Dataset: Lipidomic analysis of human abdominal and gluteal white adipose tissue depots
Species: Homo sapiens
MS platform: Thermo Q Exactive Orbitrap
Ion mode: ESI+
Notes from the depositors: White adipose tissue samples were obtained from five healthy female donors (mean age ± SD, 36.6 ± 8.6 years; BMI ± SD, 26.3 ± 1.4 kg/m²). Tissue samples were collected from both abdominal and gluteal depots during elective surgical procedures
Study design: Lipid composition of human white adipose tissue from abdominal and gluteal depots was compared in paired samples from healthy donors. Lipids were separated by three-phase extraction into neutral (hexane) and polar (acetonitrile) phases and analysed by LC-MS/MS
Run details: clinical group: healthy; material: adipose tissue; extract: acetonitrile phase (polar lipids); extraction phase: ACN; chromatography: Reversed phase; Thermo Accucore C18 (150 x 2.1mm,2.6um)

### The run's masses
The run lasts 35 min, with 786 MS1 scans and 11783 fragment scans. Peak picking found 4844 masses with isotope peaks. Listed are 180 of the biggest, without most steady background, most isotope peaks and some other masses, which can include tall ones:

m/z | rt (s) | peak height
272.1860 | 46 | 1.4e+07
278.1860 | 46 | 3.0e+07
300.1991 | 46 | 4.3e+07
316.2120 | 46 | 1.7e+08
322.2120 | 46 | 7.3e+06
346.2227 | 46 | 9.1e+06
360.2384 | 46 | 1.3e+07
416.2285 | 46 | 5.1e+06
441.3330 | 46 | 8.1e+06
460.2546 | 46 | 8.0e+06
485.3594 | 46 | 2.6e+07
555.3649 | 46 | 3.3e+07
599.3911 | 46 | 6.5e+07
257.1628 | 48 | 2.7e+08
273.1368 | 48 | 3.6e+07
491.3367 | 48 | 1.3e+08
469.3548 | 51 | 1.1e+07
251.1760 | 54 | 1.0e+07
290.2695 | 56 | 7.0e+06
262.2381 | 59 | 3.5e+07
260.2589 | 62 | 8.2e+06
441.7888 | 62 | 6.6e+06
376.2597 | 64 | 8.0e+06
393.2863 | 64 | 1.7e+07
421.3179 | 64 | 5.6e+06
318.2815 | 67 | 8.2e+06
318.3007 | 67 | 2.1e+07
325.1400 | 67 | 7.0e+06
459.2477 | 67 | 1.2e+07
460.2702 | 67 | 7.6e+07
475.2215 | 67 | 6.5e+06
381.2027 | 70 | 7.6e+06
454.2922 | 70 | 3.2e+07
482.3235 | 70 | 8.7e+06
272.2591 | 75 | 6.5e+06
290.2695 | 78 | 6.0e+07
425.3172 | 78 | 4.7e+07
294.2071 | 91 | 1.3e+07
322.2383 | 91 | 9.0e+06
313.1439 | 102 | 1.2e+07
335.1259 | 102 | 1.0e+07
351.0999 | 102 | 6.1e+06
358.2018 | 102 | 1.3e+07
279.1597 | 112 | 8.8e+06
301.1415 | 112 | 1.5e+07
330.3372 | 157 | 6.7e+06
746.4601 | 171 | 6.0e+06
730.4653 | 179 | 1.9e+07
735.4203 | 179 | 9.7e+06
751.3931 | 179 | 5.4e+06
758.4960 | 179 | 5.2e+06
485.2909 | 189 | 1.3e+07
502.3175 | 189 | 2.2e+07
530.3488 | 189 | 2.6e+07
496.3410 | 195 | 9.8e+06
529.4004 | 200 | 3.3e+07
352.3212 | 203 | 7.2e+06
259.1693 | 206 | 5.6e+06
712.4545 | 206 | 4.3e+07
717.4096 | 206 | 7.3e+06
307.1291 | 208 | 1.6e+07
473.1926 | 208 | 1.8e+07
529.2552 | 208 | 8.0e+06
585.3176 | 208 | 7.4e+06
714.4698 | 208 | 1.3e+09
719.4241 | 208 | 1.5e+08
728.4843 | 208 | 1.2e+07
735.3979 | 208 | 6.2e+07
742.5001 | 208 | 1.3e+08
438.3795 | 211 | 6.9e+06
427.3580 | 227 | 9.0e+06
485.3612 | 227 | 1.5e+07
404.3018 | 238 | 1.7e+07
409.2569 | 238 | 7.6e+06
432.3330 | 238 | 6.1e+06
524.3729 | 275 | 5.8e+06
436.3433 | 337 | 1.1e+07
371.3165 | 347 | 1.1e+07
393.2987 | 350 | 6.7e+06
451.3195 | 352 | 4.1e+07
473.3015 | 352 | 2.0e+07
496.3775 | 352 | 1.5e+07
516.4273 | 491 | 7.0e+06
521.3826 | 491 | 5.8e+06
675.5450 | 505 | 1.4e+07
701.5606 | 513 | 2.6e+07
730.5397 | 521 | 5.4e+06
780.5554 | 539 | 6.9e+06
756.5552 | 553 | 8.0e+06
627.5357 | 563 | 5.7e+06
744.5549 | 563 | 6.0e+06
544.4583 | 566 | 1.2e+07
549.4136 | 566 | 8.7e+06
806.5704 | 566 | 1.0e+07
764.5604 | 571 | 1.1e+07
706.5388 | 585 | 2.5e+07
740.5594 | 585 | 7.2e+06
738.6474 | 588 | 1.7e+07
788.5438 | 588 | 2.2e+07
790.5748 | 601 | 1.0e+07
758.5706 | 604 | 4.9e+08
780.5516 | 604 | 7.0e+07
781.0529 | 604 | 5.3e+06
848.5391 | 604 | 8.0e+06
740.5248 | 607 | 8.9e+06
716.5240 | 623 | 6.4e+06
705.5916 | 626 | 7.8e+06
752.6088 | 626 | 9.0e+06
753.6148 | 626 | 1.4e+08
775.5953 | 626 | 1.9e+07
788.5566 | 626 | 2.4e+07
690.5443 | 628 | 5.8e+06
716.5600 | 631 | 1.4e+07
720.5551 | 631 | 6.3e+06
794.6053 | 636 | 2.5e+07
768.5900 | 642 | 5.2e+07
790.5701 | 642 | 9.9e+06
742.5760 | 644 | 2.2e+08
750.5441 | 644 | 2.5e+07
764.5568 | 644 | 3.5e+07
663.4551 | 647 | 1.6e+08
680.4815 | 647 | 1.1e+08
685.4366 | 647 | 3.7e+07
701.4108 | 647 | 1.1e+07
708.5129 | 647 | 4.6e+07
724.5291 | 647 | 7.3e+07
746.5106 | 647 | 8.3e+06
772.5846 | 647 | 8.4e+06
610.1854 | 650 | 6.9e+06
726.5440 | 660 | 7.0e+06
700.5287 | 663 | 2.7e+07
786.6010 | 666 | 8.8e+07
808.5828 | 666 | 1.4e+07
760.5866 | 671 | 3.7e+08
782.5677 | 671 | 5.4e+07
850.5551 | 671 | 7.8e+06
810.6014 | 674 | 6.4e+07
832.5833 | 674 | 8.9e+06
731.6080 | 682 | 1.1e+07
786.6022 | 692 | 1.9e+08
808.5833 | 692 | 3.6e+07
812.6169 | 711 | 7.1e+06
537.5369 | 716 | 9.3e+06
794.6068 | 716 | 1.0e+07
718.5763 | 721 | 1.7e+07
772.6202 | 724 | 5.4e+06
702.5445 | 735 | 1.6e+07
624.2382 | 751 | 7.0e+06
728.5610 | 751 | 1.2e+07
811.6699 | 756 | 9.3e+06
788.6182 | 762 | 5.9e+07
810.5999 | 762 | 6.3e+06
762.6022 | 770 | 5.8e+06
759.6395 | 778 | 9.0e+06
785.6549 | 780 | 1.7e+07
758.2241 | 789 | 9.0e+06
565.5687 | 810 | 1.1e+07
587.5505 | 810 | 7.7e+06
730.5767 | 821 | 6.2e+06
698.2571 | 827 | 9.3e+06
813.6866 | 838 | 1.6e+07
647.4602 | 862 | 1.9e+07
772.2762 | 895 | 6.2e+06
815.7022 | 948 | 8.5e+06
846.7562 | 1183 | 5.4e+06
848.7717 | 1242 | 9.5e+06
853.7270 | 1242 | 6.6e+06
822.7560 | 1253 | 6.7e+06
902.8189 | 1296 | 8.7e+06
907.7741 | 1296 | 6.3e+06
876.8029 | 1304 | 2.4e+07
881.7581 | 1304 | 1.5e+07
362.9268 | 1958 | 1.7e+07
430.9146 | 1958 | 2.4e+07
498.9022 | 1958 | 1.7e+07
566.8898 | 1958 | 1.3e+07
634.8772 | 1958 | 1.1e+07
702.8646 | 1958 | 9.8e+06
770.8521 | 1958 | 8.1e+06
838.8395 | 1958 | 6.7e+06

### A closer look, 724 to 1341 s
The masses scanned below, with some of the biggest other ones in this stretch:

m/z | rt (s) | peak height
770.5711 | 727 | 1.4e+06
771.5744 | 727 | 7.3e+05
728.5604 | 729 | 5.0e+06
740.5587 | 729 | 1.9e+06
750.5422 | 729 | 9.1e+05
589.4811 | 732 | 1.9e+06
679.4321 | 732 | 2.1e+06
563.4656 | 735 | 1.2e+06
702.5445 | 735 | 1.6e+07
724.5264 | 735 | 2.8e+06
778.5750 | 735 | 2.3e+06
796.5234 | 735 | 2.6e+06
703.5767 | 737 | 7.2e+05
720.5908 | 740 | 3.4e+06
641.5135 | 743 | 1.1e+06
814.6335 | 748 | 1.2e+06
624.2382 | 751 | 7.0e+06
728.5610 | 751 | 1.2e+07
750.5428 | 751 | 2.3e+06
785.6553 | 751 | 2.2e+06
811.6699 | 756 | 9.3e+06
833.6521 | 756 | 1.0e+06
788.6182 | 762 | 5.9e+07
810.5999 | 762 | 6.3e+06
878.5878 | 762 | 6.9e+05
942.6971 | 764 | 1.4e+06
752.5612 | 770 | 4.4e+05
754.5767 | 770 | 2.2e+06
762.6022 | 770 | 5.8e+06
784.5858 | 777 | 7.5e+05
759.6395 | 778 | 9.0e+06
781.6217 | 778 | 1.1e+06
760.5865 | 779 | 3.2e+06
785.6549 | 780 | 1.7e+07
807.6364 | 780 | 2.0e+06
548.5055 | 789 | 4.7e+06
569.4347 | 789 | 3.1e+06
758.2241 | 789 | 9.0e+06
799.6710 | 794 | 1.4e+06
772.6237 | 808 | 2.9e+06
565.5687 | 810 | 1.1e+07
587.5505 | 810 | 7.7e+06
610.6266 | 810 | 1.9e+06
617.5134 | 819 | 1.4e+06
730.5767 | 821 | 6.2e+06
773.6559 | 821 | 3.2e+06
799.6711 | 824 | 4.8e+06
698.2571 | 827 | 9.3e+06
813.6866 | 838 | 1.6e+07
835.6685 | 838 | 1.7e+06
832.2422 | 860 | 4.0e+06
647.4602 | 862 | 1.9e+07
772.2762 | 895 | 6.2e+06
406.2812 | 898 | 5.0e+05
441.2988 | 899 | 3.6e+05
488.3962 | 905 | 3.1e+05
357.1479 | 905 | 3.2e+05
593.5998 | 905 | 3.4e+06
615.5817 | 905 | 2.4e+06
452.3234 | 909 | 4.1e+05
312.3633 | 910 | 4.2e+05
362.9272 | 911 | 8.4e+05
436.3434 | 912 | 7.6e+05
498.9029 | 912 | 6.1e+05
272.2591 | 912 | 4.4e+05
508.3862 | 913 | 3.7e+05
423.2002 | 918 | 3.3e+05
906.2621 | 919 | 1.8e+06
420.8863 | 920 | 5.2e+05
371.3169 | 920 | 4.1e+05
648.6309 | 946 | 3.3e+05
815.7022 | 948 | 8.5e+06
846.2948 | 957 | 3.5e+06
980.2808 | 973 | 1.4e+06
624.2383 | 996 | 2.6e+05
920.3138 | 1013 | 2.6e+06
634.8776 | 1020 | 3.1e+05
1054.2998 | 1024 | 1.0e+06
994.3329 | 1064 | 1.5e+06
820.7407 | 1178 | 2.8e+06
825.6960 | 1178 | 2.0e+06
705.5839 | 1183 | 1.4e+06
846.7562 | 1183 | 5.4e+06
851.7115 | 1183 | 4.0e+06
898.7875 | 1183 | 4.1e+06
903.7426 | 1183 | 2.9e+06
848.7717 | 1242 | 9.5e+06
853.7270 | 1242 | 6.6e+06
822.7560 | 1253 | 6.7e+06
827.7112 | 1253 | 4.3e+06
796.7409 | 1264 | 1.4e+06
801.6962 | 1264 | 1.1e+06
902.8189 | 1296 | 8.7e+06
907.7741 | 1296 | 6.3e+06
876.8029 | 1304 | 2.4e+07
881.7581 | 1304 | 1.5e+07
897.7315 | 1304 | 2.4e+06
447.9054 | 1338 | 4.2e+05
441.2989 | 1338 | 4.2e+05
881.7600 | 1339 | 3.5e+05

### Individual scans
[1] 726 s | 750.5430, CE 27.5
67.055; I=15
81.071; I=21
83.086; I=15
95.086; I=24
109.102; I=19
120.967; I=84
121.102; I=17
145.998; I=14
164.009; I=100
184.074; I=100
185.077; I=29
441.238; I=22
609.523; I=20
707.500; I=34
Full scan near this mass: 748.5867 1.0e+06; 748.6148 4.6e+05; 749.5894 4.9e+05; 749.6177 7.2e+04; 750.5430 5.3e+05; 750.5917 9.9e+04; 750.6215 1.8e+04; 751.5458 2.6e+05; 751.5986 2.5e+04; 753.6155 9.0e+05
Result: The ion is C41H78NNaO7P+. (p = 0.94).
Assigned peaks: 707.500: C39H73NaO7P+ (C2H5N lost); 609.523: C39H70NaO3+ (C2H8NO4P lost); 441.238: C21H39NaO6P+; 164.009: C2H8NNaO4P+; 145.998: C2H6NNaO3P+; 121.102: C9H13+; 109.102: C8H13+; 95.086: C7H11+; 83.086: C6H11+; 81.071: C6H9+; 67.055: C5H7+

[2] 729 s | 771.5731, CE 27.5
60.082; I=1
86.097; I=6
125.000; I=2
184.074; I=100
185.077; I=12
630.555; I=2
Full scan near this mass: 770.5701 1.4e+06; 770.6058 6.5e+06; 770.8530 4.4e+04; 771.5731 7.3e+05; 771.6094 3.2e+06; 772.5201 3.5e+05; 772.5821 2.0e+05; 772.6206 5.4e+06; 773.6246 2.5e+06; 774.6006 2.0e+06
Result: Ion formula probably C43H81NO8P+. The spectrum may be mixed.

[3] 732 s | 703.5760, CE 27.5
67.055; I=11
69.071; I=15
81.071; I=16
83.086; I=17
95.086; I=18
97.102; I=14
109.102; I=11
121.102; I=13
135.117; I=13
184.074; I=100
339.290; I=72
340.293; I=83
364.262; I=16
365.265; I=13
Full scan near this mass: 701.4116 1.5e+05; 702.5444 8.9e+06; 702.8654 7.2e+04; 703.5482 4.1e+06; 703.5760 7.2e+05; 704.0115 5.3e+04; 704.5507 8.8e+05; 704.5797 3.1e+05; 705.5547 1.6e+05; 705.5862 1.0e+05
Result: Ion formula probably C39H80N2O6P+. (p = 0.84) The spectrum may be mixed.
Assigned peaks: 364.262: C18H39NO4P+; 339.290: C21H39O3+; 184.074: C5H15NO4P+; 135.117: C10H15+; 121.102: C9H13+; 109.102: C8H13+; 97.102: C7H13+; 95.086: C7H11+; 83.086: C6H11+; 81.071: C6H9+; 69.071: C5H9+; 67.055: C5H7+

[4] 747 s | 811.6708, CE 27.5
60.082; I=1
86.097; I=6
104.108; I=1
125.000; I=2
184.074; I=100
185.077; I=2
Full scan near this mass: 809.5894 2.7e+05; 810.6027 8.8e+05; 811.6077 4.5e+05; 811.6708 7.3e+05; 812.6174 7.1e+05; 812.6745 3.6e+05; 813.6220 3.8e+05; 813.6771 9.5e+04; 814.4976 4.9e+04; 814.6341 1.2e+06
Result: SM 42:3;O2, C47H91N2O6P, [M+H]+; sphingomyelin by its class-specific fragments.
Assigned peaks: 184.074: C5H15NO4P+; 86.097: C5H12N+

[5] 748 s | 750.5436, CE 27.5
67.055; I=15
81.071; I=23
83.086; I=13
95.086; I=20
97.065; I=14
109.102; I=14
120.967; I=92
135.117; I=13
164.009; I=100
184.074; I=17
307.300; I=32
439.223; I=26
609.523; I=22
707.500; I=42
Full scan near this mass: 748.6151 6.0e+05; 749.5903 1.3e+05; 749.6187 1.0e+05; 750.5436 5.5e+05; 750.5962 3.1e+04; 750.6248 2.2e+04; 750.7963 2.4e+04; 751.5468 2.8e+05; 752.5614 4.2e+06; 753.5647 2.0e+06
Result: The ion is C41H78NNaO7P+. (p = 0.94). Likely class: Glycerophospholipids.
Assigned peaks: 707.500: C39H73NaO7P+ (C2H5N lost); 609.523: C39H70NaO3+ (C2H8NO4P lost); 439.223: C21H37NaO6P+; 307.300: C21H39O+; 164.009: C2H8NNaO4P+; 135.117: C10H15+; 109.102: C8H13+; 97.065: C6H9O+; 95.086: C7H11+; 83.086: C6H11+; 81.071: C6H9+; 67.055: C5H7+

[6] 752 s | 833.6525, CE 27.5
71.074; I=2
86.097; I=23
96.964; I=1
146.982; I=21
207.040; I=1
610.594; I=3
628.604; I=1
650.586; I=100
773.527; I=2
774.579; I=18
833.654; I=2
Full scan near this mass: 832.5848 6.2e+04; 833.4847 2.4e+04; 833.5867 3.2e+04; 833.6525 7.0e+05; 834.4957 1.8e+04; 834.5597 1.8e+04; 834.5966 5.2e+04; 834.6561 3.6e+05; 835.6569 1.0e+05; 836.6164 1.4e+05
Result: Appears at about the same time as scan 4, and the two masses fit one molecule, C47H91N2O6P, as [M+H]+ there and [M+Na]+ here. That would make the ion C47H91N2NaO6P+.
Assigned peaks: 833.654: C47H91N2NaO6P+ precursor; 774.579: C44H82NNaO6P+ (C3H9N lost); 146.982: C2H5NaO4P+; 86.097: C5H12N+

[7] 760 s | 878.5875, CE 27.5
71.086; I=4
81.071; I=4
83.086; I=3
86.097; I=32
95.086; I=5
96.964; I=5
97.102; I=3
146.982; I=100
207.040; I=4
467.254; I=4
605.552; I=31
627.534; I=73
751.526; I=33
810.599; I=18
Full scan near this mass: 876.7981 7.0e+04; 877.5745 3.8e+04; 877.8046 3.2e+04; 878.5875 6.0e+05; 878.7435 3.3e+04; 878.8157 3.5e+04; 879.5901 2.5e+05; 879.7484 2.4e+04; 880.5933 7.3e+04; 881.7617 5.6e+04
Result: The ion is C47H86NNaO10P+. This ion alone may not settle the call. (p = 0.93).
Assigned peaks: 751.526: C41H77NaO8P+ (C6H9NO2 lost); 627.534: C39H72NaO4+; 207.040: C5H13NaO5P+; 146.982: C2H5NaO4P+; 95.086: C7H11+; 86.097: C5H12N+; 71.086: C5H11+

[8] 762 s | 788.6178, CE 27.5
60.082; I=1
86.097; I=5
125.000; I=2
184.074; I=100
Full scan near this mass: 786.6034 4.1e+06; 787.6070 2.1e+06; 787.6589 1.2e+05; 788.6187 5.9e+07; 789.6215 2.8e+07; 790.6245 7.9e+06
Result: [M+H]+ of PC 36:1, C44H86NO8P. (p = 0.95).
Assigned peaks: 184.074: C5H15NO4P+; 86.097: C5H12N+

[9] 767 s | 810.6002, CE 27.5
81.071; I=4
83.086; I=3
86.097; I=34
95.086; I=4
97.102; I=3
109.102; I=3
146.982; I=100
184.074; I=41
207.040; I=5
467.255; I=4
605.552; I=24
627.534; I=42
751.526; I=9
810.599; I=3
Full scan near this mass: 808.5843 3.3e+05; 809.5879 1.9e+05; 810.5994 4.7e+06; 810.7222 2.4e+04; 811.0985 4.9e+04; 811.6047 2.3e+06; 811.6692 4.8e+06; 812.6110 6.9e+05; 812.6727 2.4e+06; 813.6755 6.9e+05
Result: Comes out with scan 8, and the two masses fit one molecule, C44H86NO8P, as [M+H]+ there and [M+Na]+ here. [M+Na]+ of PC 36:1, C44H86NO8P. This ion alone may not settle the call. (p = 0.92).
Assigned peaks: 810.599: C44H86NNaO8P+ precursor; 751.526: C41H77NaO8P+ (C3H9N lost); 627.534: C39H72NaO4+ (C5H14NO4P lost); 467.255: C23H41NaO6P+; 207.040: C5H13NaO5P+; 146.982: C2H5NaO4P+; 95.086: C7H11+; 86.097: C5H12N+

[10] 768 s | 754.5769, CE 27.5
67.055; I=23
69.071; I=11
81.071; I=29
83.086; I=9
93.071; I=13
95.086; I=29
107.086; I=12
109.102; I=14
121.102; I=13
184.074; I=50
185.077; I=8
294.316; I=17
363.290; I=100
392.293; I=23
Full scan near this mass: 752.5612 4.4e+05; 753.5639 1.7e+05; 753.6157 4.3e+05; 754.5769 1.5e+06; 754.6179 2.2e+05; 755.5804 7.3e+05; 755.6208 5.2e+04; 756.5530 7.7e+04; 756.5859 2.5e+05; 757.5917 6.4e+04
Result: The ion is C43H81NO7P+. (p = 1.00).
Assigned peaks: 392.293: C20H43NO4P+; 363.290: C23H39O3+; 294.316: C20H40N+; 184.074: C5H15NO4P+; 121.102: C9H13+; 109.102: C8H13+; 107.086: C8H11+; 95.086: C7H11+; 93.071: C7H9+; 83.086: C6H11+; 81.071: C6H9+; 69.071: C5H9+; 67.055: C5H7+

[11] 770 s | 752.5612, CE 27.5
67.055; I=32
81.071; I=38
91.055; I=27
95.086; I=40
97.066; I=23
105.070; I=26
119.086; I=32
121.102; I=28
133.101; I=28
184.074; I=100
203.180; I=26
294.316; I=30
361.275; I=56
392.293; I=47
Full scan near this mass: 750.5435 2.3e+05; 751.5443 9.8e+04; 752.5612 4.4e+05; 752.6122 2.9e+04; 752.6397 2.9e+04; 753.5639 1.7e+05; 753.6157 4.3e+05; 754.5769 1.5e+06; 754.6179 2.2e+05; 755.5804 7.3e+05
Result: The ion is C43H79NO7P+. (p = 0.99).
Assigned peaks: 392.293: C20H43NO4P+; 361.275: C23H37O3+; 294.316: C20H40N+; 203.180: C15H23+; 184.074: C5H15NO4P+; 133.101: C10H13+; 121.102: C9H13+; 119.086: C9H11+; 105.070: C8H9+; 97.066: C6H9O+; 95.086: C7H11+; 91.055: C7H7+; 81.071: C6H9+; 67.055: C5H7+

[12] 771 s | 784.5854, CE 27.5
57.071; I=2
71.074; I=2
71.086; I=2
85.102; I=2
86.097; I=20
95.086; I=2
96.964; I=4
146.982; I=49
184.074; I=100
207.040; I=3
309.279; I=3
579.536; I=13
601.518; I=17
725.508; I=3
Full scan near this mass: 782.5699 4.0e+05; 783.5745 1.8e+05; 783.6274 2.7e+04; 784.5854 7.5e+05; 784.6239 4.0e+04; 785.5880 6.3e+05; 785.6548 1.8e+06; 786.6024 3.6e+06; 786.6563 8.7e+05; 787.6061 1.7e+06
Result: The ion is C42H84NNaO8P+. (p = 0.95).
Assigned peaks: 601.518: C37H70NaO4+ (C5H14NO4P lost); 146.982: C2H5NaO4P+; 86.097: C5H12N+

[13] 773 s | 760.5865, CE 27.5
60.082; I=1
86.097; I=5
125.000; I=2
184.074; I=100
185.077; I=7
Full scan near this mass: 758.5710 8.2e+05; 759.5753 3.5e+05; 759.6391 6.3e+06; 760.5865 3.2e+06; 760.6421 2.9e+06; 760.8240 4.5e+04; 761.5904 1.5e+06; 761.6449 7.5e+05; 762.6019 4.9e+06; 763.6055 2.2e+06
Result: PC 34:1, C42H82NO8P, [M+H]+; phosphatidylcholine by its class-specific fragments.
Assigned peaks: 184.074: C5H15NO4P+; 86.097: C5H12N+

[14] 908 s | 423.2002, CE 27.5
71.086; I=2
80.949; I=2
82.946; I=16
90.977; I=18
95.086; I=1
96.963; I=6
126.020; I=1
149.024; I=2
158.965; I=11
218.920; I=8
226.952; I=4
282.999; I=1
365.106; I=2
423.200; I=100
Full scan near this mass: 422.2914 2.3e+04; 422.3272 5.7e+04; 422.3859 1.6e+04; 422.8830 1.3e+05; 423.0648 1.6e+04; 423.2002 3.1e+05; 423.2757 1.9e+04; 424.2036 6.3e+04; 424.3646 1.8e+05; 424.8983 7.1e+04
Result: The ion is C20H32NaO8+. This ion alone may not settle the call.

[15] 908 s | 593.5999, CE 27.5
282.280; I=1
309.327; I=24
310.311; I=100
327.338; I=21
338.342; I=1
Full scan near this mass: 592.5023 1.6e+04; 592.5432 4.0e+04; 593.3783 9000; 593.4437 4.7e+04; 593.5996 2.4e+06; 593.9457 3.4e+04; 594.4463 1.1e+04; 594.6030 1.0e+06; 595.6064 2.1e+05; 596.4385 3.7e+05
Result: Likely CCCCCCCCCCCCCCCCCC(=O)NCCNC(=O)CCCCCCCCCCCCCCCCC or a close isomer (C38H76N2O2, [M+H]+). (p = 0.75).
Assigned peaks: 327.338: C20H43N2O+; 310.311: C20H40NO+; 309.327: C20H41N2+

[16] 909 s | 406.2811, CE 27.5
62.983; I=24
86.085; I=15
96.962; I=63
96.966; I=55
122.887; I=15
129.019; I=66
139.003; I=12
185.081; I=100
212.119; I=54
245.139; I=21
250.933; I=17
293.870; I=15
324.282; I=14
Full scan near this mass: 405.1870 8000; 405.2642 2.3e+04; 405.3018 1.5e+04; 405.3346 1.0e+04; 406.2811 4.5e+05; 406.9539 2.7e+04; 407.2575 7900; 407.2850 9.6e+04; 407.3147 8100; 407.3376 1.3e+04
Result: The ion is C20H40NO7+. A better scan would help confirm this.

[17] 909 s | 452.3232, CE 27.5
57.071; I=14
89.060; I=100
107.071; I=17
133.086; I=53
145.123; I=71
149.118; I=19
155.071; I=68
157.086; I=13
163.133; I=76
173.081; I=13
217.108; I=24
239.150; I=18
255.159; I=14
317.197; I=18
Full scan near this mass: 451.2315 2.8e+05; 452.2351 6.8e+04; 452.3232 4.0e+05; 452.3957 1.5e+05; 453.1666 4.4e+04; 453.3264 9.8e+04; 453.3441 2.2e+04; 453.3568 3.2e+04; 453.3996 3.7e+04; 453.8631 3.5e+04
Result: Likely Bis[2-(2-butoxyethoxy)ethyl] hexandioate, CCCCOCCOCCOC(=O)CCCCC(=O)OCCOCCOCCCC (C22H42O8, [M+NH4]+). (p = 0.72).
Assigned peaks: 239.150: C10H23O6+; 217.108: C10H17O5+; 173.081: C8H13O4+; 163.133: C8H19O3+ (*OCCOCCOCCCC); 157.086: C8H13O3+; 155.071: C8H11O3+; 149.118: C7H17O3+; 145.123: C8H17O2+ (*CCOCCOCCCC); 133.086: C6H13O3+; 107.071: C4H11O3+; 89.060: C4H9O2+; 57.071: C4H9+ (*CCCC)
Ranked candidates for C22H42O8 [M+NH4]+: Bis[2-(2-butoxyethoxy)ethyl] hexandioate, CCCCOCCOCCOC(=O)CCCCC(=O)OCCOCCOCCCC 72%; not listed 28%

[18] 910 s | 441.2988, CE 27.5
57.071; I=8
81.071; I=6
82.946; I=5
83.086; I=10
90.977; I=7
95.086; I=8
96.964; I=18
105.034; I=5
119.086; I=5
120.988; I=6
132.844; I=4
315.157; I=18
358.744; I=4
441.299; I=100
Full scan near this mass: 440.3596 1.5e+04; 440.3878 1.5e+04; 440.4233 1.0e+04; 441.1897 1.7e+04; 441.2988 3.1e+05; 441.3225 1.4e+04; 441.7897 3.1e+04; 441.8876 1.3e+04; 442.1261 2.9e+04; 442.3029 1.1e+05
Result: Tentatively Diisononyl phthalate, CC(C)CCCCCCOC(=O)c1ccccc1C(=O)OCCCCCCC(C)C or a related isomer (C26H42O4, [M+Na]+). This ion alone may not settle the call. (p = 0.63).
Assigned peaks: 441.299: C26H42NaO4+ precursor; 315.157: C17H24NaO4+ (C9H18 lost); 119.086: C9H11+; 105.034: C7H5O+; 95.086: C7H11+; 83.086: C6H11+; 81.071: C6H9+; 57.071: C4H9+

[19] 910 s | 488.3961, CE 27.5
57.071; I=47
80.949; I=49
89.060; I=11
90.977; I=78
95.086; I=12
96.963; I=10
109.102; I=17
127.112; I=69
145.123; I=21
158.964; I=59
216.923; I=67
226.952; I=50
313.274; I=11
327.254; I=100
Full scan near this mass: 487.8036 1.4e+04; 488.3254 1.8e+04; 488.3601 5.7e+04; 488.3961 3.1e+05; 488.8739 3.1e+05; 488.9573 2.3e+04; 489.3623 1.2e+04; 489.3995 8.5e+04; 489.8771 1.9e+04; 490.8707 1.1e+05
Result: Ion formula probably C27H54NO6+. The spectrum may be mixed.

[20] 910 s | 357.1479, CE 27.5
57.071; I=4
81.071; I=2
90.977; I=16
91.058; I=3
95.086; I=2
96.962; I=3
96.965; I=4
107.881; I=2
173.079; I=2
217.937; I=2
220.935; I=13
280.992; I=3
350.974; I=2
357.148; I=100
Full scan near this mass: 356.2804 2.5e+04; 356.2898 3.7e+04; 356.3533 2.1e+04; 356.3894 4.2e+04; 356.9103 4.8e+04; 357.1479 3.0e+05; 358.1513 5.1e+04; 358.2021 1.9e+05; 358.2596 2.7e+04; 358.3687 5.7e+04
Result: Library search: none. No formula scored well. Low-mass fragments fit 95.086 C7H11+, 81.071 C6H9+.

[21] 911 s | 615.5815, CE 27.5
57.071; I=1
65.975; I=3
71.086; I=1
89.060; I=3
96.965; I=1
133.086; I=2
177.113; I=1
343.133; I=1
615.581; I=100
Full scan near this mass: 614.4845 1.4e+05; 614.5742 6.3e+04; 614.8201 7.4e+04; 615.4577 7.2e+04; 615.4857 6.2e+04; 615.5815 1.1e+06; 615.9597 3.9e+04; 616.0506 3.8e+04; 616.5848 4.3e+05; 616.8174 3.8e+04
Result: Elutes with scan 15, and together they fit one molecule, C38H76N2O2, as [M+H]+ there and [M+Na]+ here. Likely CCCCCCCCCCCCCCCCCC(=O)NCCNC(=O)CCCCCCCCCCCCCCCCC or a close isomer (C38H76N2O2, [M+Na]+). This ion alone may not settle the call. (p = 0.71).
Assigned peaks: 615.581: C38H76N2NaO2+ precursor; 71.086: C5H11+; 57.071: C4H9+

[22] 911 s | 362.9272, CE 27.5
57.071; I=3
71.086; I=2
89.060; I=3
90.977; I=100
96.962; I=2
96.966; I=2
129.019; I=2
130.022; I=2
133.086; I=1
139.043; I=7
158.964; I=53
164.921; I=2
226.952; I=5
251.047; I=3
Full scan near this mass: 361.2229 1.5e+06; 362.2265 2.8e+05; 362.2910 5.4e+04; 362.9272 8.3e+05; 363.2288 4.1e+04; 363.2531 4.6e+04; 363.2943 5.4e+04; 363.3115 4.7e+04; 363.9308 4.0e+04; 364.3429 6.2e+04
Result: Reads as salt cluster ion. (p = 0.94)

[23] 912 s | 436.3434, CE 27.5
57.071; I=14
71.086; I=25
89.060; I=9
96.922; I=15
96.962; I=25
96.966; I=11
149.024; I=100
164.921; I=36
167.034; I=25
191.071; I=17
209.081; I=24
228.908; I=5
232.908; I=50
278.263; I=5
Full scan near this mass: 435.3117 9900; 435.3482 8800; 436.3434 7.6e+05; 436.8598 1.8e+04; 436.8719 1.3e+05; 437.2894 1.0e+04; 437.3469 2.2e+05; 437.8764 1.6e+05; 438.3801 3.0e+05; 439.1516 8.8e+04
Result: Tentatively Diisononyl phthalate, CC(C)CCCCCCOC(=O)c1ccccc1C(=O)OCCCCCCC(C)C or a related isomer (C26H42O4, [M+NH4]+). (p = 0.67).
Assigned peaks: 209.081: C11H13O4+; 191.071: C11H11O3+; 167.034: C8H7O4+; 149.024: C8H5O3+; 71.086: C5H11+; 57.071: C4H9+
Ranked candidates for C26H42O4 [M+NH4]+: Diisononyl phthalate, CC(C)CCCCCCOC(=O)c1ccccc1C(=O)OCCCCCCC(C)C 26%; 3-O-pentadecyl 1-O-propyl benzene-1,3-dicarboxylate, CCCCCCCCCCCCCCCOC(=O)c1cccc(C(=O)OCCC)c1 3%; Dinonyl phthalate, CCCCCCCCCOC(=O)c1ccccc1C(=O)OCCCCCCCCC 3%; Octyl decyl phthalate, CCCCCCCCCCOC(=O)c1ccccc1C(=O)OCCCCCCCC 3%; not listed 65%

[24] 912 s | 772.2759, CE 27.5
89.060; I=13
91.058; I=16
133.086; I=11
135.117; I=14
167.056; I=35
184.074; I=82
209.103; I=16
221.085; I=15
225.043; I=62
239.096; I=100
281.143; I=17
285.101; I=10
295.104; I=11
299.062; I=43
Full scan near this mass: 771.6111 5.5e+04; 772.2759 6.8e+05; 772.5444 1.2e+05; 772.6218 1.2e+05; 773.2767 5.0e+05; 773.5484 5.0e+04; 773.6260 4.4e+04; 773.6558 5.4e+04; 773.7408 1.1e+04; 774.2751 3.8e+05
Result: Reads as siloxane background ion. A better scan would help confirm this. (p = 0.93)

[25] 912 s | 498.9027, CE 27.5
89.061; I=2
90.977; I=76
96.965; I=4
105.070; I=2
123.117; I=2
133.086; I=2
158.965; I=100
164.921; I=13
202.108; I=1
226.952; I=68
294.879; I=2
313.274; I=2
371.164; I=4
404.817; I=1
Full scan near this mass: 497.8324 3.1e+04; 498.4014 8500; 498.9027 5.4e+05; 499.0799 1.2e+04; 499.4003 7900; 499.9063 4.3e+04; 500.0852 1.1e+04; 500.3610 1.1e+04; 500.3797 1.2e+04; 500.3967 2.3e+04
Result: Reads as salt cluster ion. (p = 0.80)

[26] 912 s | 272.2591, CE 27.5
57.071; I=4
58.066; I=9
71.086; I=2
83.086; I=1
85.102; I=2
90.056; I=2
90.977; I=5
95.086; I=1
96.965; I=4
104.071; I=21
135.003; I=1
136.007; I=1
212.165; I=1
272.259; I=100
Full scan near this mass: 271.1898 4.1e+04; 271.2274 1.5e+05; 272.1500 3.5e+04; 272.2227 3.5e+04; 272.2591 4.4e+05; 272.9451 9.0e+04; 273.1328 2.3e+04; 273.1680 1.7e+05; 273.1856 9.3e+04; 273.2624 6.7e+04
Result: Likely 2-(Dodecyldimethylammonio)acetate, CCCCCCCCCCCC[N+](C)(C)CC(=O)[O-] or a close isomer (C16H33NO2, [M+H]+). (p = 0.72).
Assigned peaks: 272.259: C16H34NO2+ precursor; 104.071: C4H10NO2+ (C12H24 lost); 95.086: C7H11+; 90.056: C3H8NO2+ (C13H26 lost); 85.102: C6H13+ (C10H21NO2 lost); 83.086: C6H11+ (C10H23NO2 lost); 71.086: C5H11+; 58.066: C3H8N+; 57.071: C4H9+

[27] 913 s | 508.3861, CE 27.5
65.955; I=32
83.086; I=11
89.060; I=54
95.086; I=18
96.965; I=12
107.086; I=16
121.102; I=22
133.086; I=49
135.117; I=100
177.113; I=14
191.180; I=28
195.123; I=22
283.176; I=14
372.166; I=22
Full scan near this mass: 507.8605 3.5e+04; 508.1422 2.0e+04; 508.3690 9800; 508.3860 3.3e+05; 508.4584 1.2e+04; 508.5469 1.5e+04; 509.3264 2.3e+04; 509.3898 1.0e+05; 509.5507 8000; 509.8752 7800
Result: C26H54NO8+; most likely C26H50O8 as [M+NH4]+. No structure assigned. (p = 0.76).
Assigned peaks: 283.176: C12H27O7+; 195.123: C8H19O5+; 191.180: C14H23+; 177.113: C8H17O4+; 135.117: C10H15+; 133.086: C6H13O3+; 121.102: C9H13+; 107.086: C8H11+; 95.086: C7H11+; 89.060: C4H9O2+; 83.086: C6H11+

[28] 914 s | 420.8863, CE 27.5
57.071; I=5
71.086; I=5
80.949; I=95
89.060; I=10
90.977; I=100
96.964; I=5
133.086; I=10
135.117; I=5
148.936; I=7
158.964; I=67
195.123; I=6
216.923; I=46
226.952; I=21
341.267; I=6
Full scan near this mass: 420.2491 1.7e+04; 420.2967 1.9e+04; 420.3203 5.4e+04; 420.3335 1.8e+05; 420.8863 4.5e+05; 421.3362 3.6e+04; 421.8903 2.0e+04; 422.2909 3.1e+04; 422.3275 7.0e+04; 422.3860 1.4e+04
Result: Reads as inorganic or metal-containing ion. (p = 0.80)

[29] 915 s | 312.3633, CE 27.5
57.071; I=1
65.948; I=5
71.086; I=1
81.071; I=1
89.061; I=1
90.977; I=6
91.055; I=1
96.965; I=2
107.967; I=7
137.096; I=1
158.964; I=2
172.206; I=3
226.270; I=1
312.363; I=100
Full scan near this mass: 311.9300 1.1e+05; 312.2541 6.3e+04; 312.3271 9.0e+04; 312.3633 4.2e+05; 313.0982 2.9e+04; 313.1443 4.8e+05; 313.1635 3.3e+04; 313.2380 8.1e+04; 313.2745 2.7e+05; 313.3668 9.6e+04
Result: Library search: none. No formula scored well. Low-mass fragments fit 172.206 C11H26N+, 91.055 C7H7+, 89.061 C4H9O2+, 81.071 C6H9+.

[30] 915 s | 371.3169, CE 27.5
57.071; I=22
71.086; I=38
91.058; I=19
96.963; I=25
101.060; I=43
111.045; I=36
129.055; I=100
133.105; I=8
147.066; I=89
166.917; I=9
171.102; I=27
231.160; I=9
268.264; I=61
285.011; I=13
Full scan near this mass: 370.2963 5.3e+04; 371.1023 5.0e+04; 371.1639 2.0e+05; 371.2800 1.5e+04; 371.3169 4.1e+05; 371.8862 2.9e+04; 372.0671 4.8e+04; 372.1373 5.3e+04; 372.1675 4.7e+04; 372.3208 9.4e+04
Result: Tentatively Di(2-ethylhexyl) adipate, CCCCC(CC)COC(=O)CCCCC(=O)OCC(CC)CCCC (C22H42O4, [M+H]+). (p = 0.67).
Assigned peaks: 231.160: C12H23O4+ (C10H20 lost); 171.102: C9H15O3+; 147.066: C6H11O4+; 129.055: C6H9O3+; 111.045: C6H7O2+; 101.060: C5H9O2+; 71.086: C5H11+; 57.071: C4H9+
Ranked candidates for C22H42O4 [M+H]+: Di(2-ethylhexyl) adipate, CCCCC(CC)COC(=O)CCCCC(=O)OCC(CC)CCCC 67%; Dioctyl adipate, CCCCCCCCOC(=O)CCCCC(=O)OCCCCCCCC 8%; not listed 25%

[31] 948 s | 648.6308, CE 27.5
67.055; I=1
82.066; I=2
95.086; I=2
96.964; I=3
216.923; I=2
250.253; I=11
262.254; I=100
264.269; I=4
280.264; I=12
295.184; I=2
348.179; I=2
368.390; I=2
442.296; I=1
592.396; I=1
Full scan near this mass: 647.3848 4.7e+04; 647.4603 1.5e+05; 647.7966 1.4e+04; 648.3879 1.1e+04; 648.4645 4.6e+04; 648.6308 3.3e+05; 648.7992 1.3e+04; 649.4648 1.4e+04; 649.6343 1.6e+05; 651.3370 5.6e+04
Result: Tentatively the lipid Cer 42:2;O2 (C42H81NO3, [M+H]+). (p = 0.60).
Assigned peaks: 280.264: C18H34NO+; 262.254: C18H32N+; 250.253: C17H32N+

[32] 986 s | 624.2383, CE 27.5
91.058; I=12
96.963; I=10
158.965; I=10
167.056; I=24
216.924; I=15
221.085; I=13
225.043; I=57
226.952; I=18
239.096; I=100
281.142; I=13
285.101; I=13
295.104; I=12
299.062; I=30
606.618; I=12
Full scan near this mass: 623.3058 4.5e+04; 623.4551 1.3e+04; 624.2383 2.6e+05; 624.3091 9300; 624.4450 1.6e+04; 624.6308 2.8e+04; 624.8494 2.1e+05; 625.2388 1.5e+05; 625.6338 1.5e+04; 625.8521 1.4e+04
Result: Reads as siloxane background ion. (p = 0.95)

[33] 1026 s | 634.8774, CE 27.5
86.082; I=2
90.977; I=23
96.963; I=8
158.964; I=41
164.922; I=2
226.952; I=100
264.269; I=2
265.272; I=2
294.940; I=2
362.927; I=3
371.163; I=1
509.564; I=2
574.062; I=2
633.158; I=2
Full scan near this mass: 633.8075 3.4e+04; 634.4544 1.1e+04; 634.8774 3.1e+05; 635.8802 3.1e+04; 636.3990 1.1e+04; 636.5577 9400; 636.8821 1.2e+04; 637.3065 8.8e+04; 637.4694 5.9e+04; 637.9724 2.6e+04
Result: Reads as salt cluster ion. (p = 0.80)

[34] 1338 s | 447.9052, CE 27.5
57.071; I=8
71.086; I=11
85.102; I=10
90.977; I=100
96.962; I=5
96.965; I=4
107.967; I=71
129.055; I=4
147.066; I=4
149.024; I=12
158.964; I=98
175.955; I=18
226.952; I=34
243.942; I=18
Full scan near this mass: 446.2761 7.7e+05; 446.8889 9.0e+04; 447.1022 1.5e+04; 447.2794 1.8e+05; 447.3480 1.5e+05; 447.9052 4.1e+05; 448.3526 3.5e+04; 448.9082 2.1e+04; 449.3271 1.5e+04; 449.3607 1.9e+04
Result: Reads as inorganic or metal-containing ion. (p = 0.80)

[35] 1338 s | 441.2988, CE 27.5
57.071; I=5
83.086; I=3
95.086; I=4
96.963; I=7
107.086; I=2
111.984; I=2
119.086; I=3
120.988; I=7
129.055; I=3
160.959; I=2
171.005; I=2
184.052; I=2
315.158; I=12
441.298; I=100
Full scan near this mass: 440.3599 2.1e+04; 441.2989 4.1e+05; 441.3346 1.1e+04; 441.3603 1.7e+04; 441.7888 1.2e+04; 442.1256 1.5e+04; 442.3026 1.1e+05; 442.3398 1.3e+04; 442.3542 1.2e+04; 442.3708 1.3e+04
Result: Tentatively Diisononyl phthalate, CC(C)CCCCCCOC(=O)c1ccccc1C(=O)OCCCCCCC(C)C or a related isomer (C26H42O4, [M+Na]+). (p = 0.60).
Assigned peaks: 441.298: C26H42NaO4+ precursor; 315.158: C17H24NaO4+ (C9H18 lost); 129.055: C6H9O3+; 119.086: C9H11+; 107.086: C8H11+; 95.086: C7H11+; 83.086: C6H11+; 57.071: C4H9+

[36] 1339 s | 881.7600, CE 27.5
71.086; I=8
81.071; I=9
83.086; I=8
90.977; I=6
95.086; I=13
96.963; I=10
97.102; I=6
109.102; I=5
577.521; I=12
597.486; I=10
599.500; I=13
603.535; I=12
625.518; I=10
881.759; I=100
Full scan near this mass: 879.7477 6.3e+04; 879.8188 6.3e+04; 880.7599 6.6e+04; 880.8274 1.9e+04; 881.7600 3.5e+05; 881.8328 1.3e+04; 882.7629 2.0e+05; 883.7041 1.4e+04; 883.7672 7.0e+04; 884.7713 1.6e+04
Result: The ion is C55H102NaO6+. A better scan would help confirm this. (p = 0.94).
Assigned peaks: 881.759: C55H102NaO6+ precursor; 625.518: C39H70NaO4+; 597.486: C37H66NaO4+; 577.521: C37H69O4+; 109.102: C8H13+; 97.102: C7H13+; 95.086: C7H11+; 83.086: C6H11+; 81.071: C6H9+; 71.086: C5H11+

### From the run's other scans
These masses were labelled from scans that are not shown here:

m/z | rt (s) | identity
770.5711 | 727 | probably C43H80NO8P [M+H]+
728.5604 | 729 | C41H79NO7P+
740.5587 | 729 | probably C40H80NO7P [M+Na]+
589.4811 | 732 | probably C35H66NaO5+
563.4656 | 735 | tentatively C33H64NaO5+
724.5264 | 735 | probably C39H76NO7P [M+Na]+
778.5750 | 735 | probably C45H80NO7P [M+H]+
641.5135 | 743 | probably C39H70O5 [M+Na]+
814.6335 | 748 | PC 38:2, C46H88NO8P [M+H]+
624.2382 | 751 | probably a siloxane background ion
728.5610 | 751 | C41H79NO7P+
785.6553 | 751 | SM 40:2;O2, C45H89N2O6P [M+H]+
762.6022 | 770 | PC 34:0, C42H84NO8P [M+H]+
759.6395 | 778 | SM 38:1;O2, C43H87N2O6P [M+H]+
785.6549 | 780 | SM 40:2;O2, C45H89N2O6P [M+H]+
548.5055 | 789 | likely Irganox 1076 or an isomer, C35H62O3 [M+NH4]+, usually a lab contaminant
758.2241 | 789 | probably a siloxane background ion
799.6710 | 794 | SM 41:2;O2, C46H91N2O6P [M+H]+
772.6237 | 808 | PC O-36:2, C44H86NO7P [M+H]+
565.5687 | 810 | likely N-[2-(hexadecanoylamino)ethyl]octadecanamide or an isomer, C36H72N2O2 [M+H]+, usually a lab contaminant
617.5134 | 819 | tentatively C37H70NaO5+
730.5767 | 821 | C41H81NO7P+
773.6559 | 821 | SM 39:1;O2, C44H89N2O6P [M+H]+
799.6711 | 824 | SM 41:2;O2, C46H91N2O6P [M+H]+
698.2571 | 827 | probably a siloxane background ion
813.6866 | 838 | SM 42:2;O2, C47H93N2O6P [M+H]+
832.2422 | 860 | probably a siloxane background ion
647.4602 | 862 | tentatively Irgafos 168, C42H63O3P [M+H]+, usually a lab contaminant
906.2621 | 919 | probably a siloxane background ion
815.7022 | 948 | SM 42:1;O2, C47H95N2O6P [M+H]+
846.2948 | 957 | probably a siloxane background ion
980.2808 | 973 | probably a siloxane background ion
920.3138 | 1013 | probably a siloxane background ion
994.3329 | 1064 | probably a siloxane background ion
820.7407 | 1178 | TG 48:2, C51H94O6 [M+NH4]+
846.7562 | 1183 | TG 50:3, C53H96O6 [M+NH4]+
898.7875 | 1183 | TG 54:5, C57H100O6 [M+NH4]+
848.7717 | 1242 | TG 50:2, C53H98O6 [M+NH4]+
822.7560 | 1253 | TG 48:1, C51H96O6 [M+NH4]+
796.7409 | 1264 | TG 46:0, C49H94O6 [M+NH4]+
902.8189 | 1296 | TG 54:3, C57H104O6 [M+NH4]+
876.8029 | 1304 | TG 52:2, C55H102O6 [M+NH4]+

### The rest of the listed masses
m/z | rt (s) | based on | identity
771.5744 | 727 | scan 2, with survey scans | probably an isotope peak of 770.5711
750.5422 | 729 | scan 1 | C41H78NNaO7P+
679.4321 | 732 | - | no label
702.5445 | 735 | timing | probably [M+H]+ of the molecule that gives 724.5264 (C39H76NO7P)
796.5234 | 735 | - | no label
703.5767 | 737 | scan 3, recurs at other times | tentatively C39H80N2O6P+ (the spectrum may be mixed) (perhaps background, or a peak's tail)
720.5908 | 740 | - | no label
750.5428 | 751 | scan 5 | C41H78NNaO7P+
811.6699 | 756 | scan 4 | SM 42:3;O2, C47H91N2O6P [M+H]+
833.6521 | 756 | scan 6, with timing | probably [M+Na]+ of the molecule that gives 811.6699 (SM 42:3;O2)
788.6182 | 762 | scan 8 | PC 36:1, C44H86NO8P [M+H]+
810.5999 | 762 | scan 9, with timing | probably [M+Na]+ of the molecule that gives 788.6182 (PC 36:1)
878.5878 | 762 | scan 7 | probably C47H86NNaO10P+
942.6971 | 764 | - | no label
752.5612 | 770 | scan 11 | C43H79NO7P+
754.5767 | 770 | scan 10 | C43H81NO7P+
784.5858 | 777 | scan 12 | C42H84NNaO8P+
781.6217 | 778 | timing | probably [M+Na]+ of the molecule that gives 759.6395 (SM 38:1;O2)
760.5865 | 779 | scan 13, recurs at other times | PC 34:1, C42H82NO8P [M+H]+ (perhaps background, or a peak's tail)
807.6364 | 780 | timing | probably [M+Na]+ of the molecule that gives 785.6549 (SM 40:2;O2)
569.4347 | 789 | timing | probably [M+K]+ of the molecule that gives 548.5055 (likely Irganox 1076 or an isomer), usually a lab contaminant
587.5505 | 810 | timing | probably [M+Na]+ of the molecule that gives 565.5687 (likely N-[2-(hexadecanoylamino)ethyl]octadecanamide or an isomer), usually a lab contaminant
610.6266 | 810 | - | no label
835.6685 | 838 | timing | probably [M+Na]+ of the molecule that gives 813.6866 (SM 42:2;O2)
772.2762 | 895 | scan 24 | probably a siloxane background ion
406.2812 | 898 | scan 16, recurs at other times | probably C20H40NO7+ (perhaps background, or a peak's tail)
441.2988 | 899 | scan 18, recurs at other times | tentatively Diisononyl phthalate or an isomer, C26H42O4 [M+Na]+, usually a lab contaminant (perhaps background, or a peak's tail)
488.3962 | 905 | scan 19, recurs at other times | tentatively C27H54NO6+ (the spectrum may be mixed) (perhaps background, or a peak's tail)
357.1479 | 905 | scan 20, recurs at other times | no label (perhaps background, or a peak's tail)
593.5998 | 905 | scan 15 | likely CCCCCCCCCCCCCCCCCC(=O)NCCNC(=O)CCCCCCCCCCCCCCCCC or an isomer, C38H76N2O2 [M+H]+, usually a lab contaminant
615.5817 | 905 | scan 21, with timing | probably [M+Na]+ of the molecule that gives 593.5998 (C38H76N2O2), usually a lab contaminant
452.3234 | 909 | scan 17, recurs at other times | likely Bis[2-(2-butoxyethoxy)ethyl] hexandioate, C22H42O8 [M+NH4]+, usually a lab contaminant (perhaps background, or a peak's tail)
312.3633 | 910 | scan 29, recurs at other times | no label (perhaps background, or a peak's tail)
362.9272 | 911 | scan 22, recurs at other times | probably a salt cluster ion (perhaps background, or a peak's tail)
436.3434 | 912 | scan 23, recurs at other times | tentatively Diisononyl phthalate or an isomer, C26H42O4 [M+NH4]+, usually a lab contaminant (perhaps background, or a peak's tail)
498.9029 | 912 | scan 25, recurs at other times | probably a salt cluster ion (perhaps background, or a peak's tail)
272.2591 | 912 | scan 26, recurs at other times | likely 2-(Dodecyldimethylammonio)acetate or an isomer, C16H33NO2 [M+H]+, usually a lab contaminant (perhaps background, or a peak's tail)
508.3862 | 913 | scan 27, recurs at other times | probably C26H50O8 [M+NH4]+ (perhaps background, or a peak's tail)
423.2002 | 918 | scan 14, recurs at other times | probably C20H32NaO8+ (perhaps background, or a peak's tail)
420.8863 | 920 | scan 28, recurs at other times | probably an inorganic or metal-containing ion (perhaps background, or a peak's tail)
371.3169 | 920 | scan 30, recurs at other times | tentatively Di(2-ethylhexyl) adipate, C22H42O4 [M+H]+, usually a lab contaminant (perhaps background, or a peak's tail)
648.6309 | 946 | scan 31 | tentatively Cer 42:2;O2, C42H81NO3 [M+H]+
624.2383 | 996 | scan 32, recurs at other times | probably a siloxane background ion (perhaps background, or a peak's tail)
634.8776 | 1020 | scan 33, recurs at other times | probably a salt cluster ion (perhaps background, or a peak's tail)
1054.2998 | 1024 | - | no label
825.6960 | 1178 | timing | probably [M+Na]+ of the molecule that gives 820.7407 (TG 48:2)
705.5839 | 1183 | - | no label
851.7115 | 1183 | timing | probably [M+Na]+ of the molecule that gives 846.7562 (TG 50:3)
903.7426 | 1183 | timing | probably [M+Na]+ of the molecule that gives 898.7875 (TG 54:5)
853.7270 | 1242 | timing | probably [M+Na]+ of the molecule that gives 848.7717 (TG 50:2)
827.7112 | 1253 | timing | probably [M+Na]+ of the molecule that gives 822.7560 (TG 48:1)
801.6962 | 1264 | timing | probably [M+Na]+ of the molecule that gives 796.7409 (TG 46:0)
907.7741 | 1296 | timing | probably [M+Na]+ of the molecule that gives 902.8189 (TG 54:3)
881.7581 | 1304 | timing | probably [M+Na]+ of the molecule that gives 876.8029 (TG 52:2)
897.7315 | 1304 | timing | probably [M+K]+ of the molecule that gives 876.8029 (TG 52:2)
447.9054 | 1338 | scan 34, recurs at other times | probably an inorganic or metal-containing ion (perhaps background, or a peak's tail)
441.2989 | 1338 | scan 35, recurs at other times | tentatively Diisononyl phthalate or an isomer, C26H42O4 [M+Na]+, usually a lab contaminant (perhaps background, or a peak's tail)
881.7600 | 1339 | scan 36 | probably C55H102NaO6+

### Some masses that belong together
- At 735 s, 2 masses probably come from one molecule, C39H76NO7P: 724.5264 [M+Na]+ and 702.5445 [M+H]+.
- At 756 s, 2 masses probably come from one molecule, SM 42:3;O2 (C47H91N2O6P): 811.6699 [M+H]+ and 833.6521 [M+Na]+.
- At 762 s, 2 masses probably come from one molecule, PC 36:1 (C44H86NO8P): 788.6182 [M+H]+ and 810.5999 [M+Na]+.
- At 778 s, 2 masses probably come from one molecule, SM 38:1;O2 (C43H87N2O6P): 759.6395 [M+H]+ and 781.6217 [M+Na]+.
- At 780 s, 2 masses probably come from one molecule, SM 40:2;O2 (C45H89N2O6P): 785.6549 [M+H]+ and 807.6364 [M+Na]+.
- At 789 s, 2 masses probably come from one molecule, likely Irganox 1076 or an isomer (C35H62O3), usually a lab contaminant: 548.5055 [M+NH4]+ and 569.4347 [M+K]+.
- At 810 s, 2 masses probably come from one molecule, likely N-[2-(hexadecanoylamino)ethyl]octadecanamide or an isomer (C36H72N2O2), usually a lab contaminant: 565.5687 [M+H]+ and 587.5505 [M+Na]+.
- At 838 s, 2 masses probably come from one molecule, SM 42:2;O2 (C47H93N2O6P): 813.6866 [M+H]+ and 835.6685 [M+Na]+.
- At 905 s, 2 masses probably come from one molecule, likely CCCCCCCCCCCCCCCCCC(=O)NCCNC(=O)CCCCCCCCCCCCCCCCC or an isomer (C38H76N2O2), usually a lab contaminant: 593.5998 [M+H]+ and 615.5817 [M+Na]+.
- At 1178 s, 2 masses probably come from one molecule, TG 48:2 (C51H94O6): 820.7407 [M+NH4]+ and 825.6960 [M+Na]+.
- At 1183 s, 2 masses probably come from one molecule, TG 50:3 (C53H96O6): 846.7562 [M+NH4]+ and 851.7115 [M+Na]+.
- At 1183 s, 2 masses probably come from one molecule, TG 54:5 (C57H100O6): 898.7875 [M+NH4]+ and 903.7426 [M+Na]+.
- At 1242 s, 2 masses probably come from one molecule, TG 50:2 (C53H98O6): 848.7717 [M+NH4]+ and 853.7270 [M+Na]+.
- At 1253 s, 2 masses probably come from one molecule, TG 48:1 (C51H96O6): 822.7560 [M+NH4]+ and 827.7112 [M+Na]+.
- At 1264 s, 2 masses probably come from one molecule, TG 46:0 (C49H94O6): 796.7409 [M+NH4]+ and 801.6962 [M+Na]+.
- At 1296 s, 2 masses probably come from one molecule, TG 54:3 (C57H104O6): 902.8189 [M+NH4]+ and 907.7741 [M+Na]+.
- At 1304 s, 3 masses probably come from one molecule, TG 52:2 (C55H102O6): 876.8029 [M+NH4]+, 881.7581 [M+Na]+ and 897.7315 [M+K]+.